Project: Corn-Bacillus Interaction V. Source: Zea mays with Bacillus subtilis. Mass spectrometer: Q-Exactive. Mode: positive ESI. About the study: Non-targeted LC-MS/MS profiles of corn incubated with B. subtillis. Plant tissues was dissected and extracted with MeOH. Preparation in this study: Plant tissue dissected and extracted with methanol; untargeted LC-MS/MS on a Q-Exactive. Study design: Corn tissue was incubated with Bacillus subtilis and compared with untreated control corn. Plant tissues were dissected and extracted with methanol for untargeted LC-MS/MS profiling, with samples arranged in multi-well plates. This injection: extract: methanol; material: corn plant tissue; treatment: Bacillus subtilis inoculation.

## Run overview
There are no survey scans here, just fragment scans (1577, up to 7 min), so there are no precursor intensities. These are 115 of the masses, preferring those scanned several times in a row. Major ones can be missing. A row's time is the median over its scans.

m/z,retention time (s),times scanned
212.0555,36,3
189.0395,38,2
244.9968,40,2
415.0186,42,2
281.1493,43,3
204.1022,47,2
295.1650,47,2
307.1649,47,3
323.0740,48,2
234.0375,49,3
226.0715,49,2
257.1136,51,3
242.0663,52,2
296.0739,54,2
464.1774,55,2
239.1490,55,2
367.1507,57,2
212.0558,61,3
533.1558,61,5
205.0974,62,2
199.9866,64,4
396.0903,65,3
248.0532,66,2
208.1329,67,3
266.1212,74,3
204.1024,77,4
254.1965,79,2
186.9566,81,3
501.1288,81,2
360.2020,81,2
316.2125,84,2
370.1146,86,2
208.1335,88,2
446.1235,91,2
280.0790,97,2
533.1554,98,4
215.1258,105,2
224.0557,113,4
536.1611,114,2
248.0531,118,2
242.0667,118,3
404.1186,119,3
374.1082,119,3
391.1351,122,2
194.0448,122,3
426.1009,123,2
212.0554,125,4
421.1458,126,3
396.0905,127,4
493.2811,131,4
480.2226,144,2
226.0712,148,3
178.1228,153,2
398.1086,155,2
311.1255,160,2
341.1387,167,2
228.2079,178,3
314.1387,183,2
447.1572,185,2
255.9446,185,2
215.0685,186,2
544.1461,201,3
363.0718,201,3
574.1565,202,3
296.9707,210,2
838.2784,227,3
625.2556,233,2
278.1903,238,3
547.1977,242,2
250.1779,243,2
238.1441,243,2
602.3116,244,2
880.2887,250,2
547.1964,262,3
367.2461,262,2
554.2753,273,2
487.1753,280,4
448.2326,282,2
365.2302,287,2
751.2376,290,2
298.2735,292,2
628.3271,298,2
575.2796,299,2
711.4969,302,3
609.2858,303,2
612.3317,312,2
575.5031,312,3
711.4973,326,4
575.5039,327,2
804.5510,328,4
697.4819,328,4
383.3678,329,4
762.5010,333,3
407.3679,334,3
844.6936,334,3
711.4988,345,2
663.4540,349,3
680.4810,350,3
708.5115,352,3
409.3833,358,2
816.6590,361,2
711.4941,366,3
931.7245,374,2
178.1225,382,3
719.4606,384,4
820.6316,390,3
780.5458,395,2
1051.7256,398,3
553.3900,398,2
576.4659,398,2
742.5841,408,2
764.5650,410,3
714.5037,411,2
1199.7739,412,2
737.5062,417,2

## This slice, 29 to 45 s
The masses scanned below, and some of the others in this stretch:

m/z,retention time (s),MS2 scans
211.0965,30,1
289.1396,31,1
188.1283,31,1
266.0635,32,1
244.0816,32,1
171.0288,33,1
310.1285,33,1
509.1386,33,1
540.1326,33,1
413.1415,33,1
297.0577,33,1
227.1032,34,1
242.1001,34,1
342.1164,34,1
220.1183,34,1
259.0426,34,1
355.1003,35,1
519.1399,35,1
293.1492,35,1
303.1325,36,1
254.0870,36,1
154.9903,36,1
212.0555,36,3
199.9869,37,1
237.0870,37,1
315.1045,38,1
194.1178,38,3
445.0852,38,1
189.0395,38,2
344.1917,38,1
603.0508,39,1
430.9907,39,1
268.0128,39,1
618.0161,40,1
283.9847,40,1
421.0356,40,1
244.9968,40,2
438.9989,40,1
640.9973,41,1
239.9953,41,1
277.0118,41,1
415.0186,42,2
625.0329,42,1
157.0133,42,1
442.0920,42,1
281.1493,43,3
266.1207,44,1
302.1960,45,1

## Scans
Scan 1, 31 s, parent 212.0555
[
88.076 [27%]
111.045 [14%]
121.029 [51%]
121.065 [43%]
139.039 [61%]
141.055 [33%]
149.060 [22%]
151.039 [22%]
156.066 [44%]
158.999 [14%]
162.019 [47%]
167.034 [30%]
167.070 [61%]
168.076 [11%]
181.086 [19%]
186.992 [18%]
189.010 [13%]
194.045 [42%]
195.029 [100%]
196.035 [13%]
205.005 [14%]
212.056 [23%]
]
The ion is C9H10NO5+.
Peak assignments:
121.029 C7H5O2+ (C2H5NO3 lost)
121.065 C8H9O+ (CHNO4 lost)
139.039 C7H7O3+ (C2H3NO2 lost)
141.055 C7H9O3+ (C2HNO2 lost)
151.039 C8H7O3+ (CH3NO2 lost)
156.066 C7H10NO3+ (C2O2 lost)
167.034 C8H7O4+ (CH3NO lost)
194.045 C9H8NO4+ (H2O lost)
195.029 C9H7O5+ (NH3 lost)
212.056 precursor
Structure candidates for C9H9NO5 [M+H]+, most likely first:
4-[amino(carboxy)methyl]-2-hydroxybenzoic acid, NC(C(=O)O)c1ccc(C(=O)O)c(O)c1 38%
3-carboxy-4-hydroxyphenylglycine, NC(C(=O)O)c1ccc(O)c(C(=O)O)c1 11%
something else 51%

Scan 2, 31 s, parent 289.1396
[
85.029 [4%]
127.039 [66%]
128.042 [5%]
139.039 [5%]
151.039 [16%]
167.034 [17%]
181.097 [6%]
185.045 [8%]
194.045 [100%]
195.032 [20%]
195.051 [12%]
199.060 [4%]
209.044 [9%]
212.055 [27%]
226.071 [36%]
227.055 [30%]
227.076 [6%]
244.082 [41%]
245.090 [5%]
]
Losses from the precursor: C2H7N to 244.082. Small ions: 139.039 C7H7O3+, 127.039 C6H7O3+.

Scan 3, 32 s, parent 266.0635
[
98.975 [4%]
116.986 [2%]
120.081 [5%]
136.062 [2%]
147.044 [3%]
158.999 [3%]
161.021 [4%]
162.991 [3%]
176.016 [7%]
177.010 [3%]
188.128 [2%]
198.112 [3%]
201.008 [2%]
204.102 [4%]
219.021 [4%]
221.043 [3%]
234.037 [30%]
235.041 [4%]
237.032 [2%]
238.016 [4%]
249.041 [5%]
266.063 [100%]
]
The ion is C10H13NNaO6+. Another ion of the same compound would help confirm this.
Peak assignments:
120.081 C8H10N+
147.044 C9H7O2+
161.021 C7H6NaO3+
176.016 C3H7NNaO6+ (C7H6 lost)
221.043 C9H10NaO5+ (CH3NO lost)
234.037 C9H9NNaO5+ (CH4O lost)
266.063 precursor

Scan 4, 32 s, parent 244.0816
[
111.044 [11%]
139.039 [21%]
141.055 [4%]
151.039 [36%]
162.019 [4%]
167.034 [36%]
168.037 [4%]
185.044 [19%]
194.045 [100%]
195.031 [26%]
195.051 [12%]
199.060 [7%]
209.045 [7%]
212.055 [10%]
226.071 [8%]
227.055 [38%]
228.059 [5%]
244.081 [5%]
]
The ion is C10H14NO6+.
Peak assignments:
111.044 C6H7O2+
139.039 C7H7O3+
141.055 C7H9O3+
151.039 C8H7O3+ (C2H7NO3 lost)
167.034 C8H7O4+ (C2H7NO2 lost)
185.044 C8H9O5+ (C2H5NO lost)
194.045 C9H8NO4+
199.060 C9H11O5+ (CH3NO lost)
209.045 C10H9O5+ (H2O + NH3 lost)
212.055 C9H10NO5+ (CH4O lost)
226.071 C10H12NO5+ (H2O lost)
227.055 C10H11O6+ (NH3 lost)
244.081 precursor

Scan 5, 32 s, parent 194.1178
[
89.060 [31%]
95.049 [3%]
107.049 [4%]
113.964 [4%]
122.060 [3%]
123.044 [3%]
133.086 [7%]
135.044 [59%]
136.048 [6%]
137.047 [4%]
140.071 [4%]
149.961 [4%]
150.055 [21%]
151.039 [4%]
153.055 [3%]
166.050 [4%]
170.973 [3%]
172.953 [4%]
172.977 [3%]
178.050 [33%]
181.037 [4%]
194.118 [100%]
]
The ion is C11H16NO2+.
Peak assignments:
95.049 C6H7O+ (C5H9NO lost)
107.049 C7H7O+ (C4H9NO lost)
122.060 C7H8NO+ (C4H8O lost)
123.044 C7H7O2+ (C4H9N lost)
135.044 C8H7O2+ (C3H9N lost)
140.071 C7H10NO2+ (C4H6 lost)
150.055 C8H8NO2+ (C3H8 lost)
194.118 precursor

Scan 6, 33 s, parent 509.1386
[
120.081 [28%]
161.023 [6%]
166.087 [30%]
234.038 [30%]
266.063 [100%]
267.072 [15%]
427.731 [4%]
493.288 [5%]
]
Small ions: 166.087 C9H12NO2+, 120.081 C8H10N+.

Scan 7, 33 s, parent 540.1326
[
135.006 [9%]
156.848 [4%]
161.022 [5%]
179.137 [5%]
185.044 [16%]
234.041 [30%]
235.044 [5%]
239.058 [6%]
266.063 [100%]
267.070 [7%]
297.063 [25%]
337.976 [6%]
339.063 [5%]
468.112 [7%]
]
Tentative composition C21H27NNaO14+. Another ion of the same compound would help confirm this.
Peak assignments:
185.044 C8H9O5+
234.041 C11H8NO5+
266.063 C10H13NNaO6+
297.063 C16H11NO5+•

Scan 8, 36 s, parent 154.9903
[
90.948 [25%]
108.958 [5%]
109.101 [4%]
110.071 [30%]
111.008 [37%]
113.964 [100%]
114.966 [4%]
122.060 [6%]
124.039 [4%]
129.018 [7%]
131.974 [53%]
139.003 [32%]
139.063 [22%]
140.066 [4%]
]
Likely iron adduct ion: FeC4H7N2O+.

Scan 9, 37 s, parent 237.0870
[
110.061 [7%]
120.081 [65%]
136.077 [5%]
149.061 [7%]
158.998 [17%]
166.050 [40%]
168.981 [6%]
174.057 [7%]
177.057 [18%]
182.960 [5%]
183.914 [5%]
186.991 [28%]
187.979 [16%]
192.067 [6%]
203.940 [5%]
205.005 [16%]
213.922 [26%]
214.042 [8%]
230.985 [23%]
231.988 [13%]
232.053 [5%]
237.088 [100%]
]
The ion is C11H13N2O4+. This scan alone may not settle the call.

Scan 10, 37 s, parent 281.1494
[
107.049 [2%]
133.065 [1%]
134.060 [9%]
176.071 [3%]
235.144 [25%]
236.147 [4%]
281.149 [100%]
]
Tentative composition C14H21N2O4+. Likely class: Carboxylic acids and derivatives.
Peak assignments:
107.049 C7H7O+
133.065 C9H9O+
134.060 C8H8NO+
176.071 C10H10NO2+
235.144 C13H19N2O2+ (CH2O2 lost)
281.149 precursor
Structure candidates for C14H20N2O4 [M+H]+, most likely first:
CCC(C)C(N=Cc1c(CO)cnc(C)c1O)C(=O)O 17%
Val-Tyr, CC(C)C(N)C(=O)NC(Cc1ccc(O)cc1)C(=O)O 3%
something else 80%

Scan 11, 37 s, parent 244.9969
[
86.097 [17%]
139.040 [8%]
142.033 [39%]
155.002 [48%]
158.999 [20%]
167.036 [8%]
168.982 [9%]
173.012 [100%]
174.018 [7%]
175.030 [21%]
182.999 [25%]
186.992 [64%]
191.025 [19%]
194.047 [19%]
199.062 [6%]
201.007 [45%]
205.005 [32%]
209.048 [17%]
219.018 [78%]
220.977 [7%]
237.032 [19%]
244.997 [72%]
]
Likely metal adduct ion.

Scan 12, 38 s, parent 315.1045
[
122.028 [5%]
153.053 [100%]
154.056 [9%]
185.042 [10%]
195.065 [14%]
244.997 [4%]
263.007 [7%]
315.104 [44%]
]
C12H20NaO8+; most likely C12H20O8 as [M+Na]+. No structure assigned. This scan alone may not settle the call.
Peak assignments:
153.053 C6H10NaO3+
185.042 C6H10NaO5+
195.065 C10H11O4+
315.104 precursor

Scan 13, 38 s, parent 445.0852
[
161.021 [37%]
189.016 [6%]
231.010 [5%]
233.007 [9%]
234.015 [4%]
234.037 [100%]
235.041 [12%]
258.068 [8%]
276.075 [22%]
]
Tentative composition C18H18N2NaO10+.
Peak assignments:
161.021 C7H6NaO3+
189.016 C8H6NaO4+
231.010 C3H7N2O10+
234.037 C9H9NNaO5+

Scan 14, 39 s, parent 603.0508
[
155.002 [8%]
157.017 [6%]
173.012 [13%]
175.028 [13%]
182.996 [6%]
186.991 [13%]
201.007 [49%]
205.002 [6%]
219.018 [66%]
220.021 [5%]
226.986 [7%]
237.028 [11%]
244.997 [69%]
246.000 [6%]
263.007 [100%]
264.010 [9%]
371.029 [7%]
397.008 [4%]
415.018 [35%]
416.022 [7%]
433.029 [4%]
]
Ranked ion formulas (unconfirmed): C24H21NaO15P+, score 0.18; C19H25O18P2+, score 0.14.

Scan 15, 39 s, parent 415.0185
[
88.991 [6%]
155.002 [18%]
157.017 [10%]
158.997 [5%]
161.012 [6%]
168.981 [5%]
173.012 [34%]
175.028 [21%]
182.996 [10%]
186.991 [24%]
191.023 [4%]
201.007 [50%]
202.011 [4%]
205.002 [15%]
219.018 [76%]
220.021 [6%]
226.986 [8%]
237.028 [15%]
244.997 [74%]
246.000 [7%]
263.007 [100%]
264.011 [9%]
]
Likely metal adduct ion.

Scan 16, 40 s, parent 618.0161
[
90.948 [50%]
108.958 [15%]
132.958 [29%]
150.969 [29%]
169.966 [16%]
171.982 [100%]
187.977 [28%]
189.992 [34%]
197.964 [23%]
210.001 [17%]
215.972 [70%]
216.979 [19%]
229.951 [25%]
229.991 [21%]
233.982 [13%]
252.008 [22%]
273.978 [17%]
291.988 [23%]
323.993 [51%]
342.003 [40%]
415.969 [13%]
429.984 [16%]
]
Likely inorganic or metal-containing ion.

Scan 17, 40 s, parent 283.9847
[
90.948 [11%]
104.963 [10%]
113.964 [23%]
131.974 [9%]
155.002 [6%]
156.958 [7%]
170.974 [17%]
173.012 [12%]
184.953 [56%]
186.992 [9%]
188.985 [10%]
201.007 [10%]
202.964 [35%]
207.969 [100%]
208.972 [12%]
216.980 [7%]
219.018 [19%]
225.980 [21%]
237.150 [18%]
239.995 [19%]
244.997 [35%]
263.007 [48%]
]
Likely inorganic or metal-containing ion.

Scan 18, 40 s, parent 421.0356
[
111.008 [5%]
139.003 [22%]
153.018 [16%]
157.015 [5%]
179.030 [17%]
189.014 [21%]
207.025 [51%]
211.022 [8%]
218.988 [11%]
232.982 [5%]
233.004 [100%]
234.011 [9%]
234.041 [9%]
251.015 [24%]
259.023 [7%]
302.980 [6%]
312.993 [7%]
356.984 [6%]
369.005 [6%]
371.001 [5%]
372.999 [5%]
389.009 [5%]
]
Ranked ion formulas (unconfirmed): C14H17N2O9S2+, score 0.16.

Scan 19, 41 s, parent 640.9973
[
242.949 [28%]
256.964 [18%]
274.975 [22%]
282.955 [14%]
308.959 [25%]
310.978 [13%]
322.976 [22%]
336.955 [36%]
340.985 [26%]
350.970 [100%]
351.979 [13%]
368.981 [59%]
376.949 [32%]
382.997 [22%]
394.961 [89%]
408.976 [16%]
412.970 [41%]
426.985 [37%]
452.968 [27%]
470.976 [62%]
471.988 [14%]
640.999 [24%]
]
Likely inorganic or metal-containing ion.

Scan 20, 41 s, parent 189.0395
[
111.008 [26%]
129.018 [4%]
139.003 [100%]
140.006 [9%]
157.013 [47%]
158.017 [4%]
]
C7H9O6+; most likely C7H8O6 as [M+H]+. No structure assigned.
Peak assignments:
111.008 C5H3O3+ (C2H6O3 lost)
129.018 C5H5O4+ (C2H4O2 lost)
157.013 C6H5O5+ (CH4O lost)
Structure candidates for C7H8O6 [M+H]+, most likely first:
2-(2-methoxy-2-oxoethylidene)butanedioic acid, COC(=O)C=C(CC(=O)O)C(=O)O 26%
3-(methoxycarbonyl)pent-2-enedioic acid, COC(=O)C(=CC(=O)O)CC(=O)O 13%
something else 61%

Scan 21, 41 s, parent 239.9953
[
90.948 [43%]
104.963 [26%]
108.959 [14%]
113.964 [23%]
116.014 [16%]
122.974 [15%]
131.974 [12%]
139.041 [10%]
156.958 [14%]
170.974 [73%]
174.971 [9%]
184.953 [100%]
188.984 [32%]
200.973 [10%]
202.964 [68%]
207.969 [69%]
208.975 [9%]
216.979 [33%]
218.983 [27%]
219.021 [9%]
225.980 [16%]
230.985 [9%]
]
Likely inorganic or metal-containing ion.

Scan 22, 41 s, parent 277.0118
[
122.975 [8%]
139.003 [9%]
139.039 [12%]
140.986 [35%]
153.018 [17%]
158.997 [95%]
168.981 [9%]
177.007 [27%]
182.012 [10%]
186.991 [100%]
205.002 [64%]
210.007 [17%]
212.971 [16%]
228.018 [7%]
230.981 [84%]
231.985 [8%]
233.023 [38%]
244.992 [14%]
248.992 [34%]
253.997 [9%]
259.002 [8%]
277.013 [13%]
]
Small ions: 139.039 C7H7O3+.

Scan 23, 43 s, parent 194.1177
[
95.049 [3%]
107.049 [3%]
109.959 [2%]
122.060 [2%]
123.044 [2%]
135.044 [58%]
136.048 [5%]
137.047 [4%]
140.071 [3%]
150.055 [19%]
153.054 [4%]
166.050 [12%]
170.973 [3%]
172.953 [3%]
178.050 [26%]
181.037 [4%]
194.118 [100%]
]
The ion is C11H16NO2+.
Peak assignments:
95.049 C6H7O+ (C5H9NO lost)
107.049 C7H7O+ (C4H9NO lost)
122.060 C7H8NO+ (C4H8O lost)
123.044 C7H7O2+ (C4H9N lost)
135.044 C8H7O2+ (C3H9N lost)
140.071 C7H10NO2+ (C4H6 lost)
150.055 C8H8NO2+ (C3H8 lost)
194.118 precursor

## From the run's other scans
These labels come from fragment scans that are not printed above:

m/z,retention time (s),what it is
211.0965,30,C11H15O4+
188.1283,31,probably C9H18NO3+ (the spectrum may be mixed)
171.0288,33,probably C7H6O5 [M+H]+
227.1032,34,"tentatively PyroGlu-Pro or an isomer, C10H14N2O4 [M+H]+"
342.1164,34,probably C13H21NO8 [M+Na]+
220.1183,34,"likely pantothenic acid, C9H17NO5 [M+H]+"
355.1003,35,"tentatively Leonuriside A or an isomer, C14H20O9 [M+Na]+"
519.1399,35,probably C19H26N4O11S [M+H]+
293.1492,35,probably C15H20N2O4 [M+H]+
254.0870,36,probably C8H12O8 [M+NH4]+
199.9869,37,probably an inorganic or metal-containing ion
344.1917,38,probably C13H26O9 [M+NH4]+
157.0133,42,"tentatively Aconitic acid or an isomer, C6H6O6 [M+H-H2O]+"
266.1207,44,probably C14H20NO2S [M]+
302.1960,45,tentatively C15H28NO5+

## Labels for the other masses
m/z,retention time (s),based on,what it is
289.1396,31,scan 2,unassigned
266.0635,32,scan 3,probably C10H13NNaO6+
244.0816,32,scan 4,C10H14NO6+
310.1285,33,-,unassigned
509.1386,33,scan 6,unassigned
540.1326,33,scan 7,tentatively C21H27NNaO14+
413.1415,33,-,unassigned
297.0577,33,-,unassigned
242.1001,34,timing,probably [M+Na]+ of the molecule that gives 220.1183 (likely pantothenic acid)
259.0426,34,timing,probably [M+Na]+ of the molecule that gives 254.0870 (C8H12O8)
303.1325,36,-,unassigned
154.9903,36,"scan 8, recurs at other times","probably an iron adduct ion (perhaps background, or a peak's tail)"
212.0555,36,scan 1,C9H10NO5+
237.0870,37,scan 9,probably C11H13N2O4+
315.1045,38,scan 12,probably C12H20O8 [M+Na]+
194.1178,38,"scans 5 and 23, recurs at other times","C11H16NO2+ (perhaps background, or a peak's tail)"
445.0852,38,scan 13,tentatively C18H18N2NaO10+
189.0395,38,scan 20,probably C7H8O6 [M+H]+
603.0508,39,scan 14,unassigned
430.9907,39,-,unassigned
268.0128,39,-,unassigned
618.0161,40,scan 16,probably an inorganic or metal-containing ion
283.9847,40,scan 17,probably an inorganic or metal-containing ion
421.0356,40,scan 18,unassigned
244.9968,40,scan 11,probably a metal adduct ion
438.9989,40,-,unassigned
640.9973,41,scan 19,probably an inorganic or metal-containing ion
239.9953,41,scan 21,probably an inorganic or metal-containing ion
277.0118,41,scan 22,unassigned
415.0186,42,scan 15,probably a metal adduct ion
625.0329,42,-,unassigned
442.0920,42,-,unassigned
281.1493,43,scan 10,tentatively C14H21N2O4+

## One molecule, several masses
- At 34 s, 2 masses probably come from one molecule, likely pantothenic acid (C9H17NO5): 220.1183 [M+H]+ and 242.1001 [M+Na]+.
- At 36 s, 2 masses probably come from one molecule, C8H12O8: 254.0870 [M+NH4]+ and 259.0426 [M+Na]+.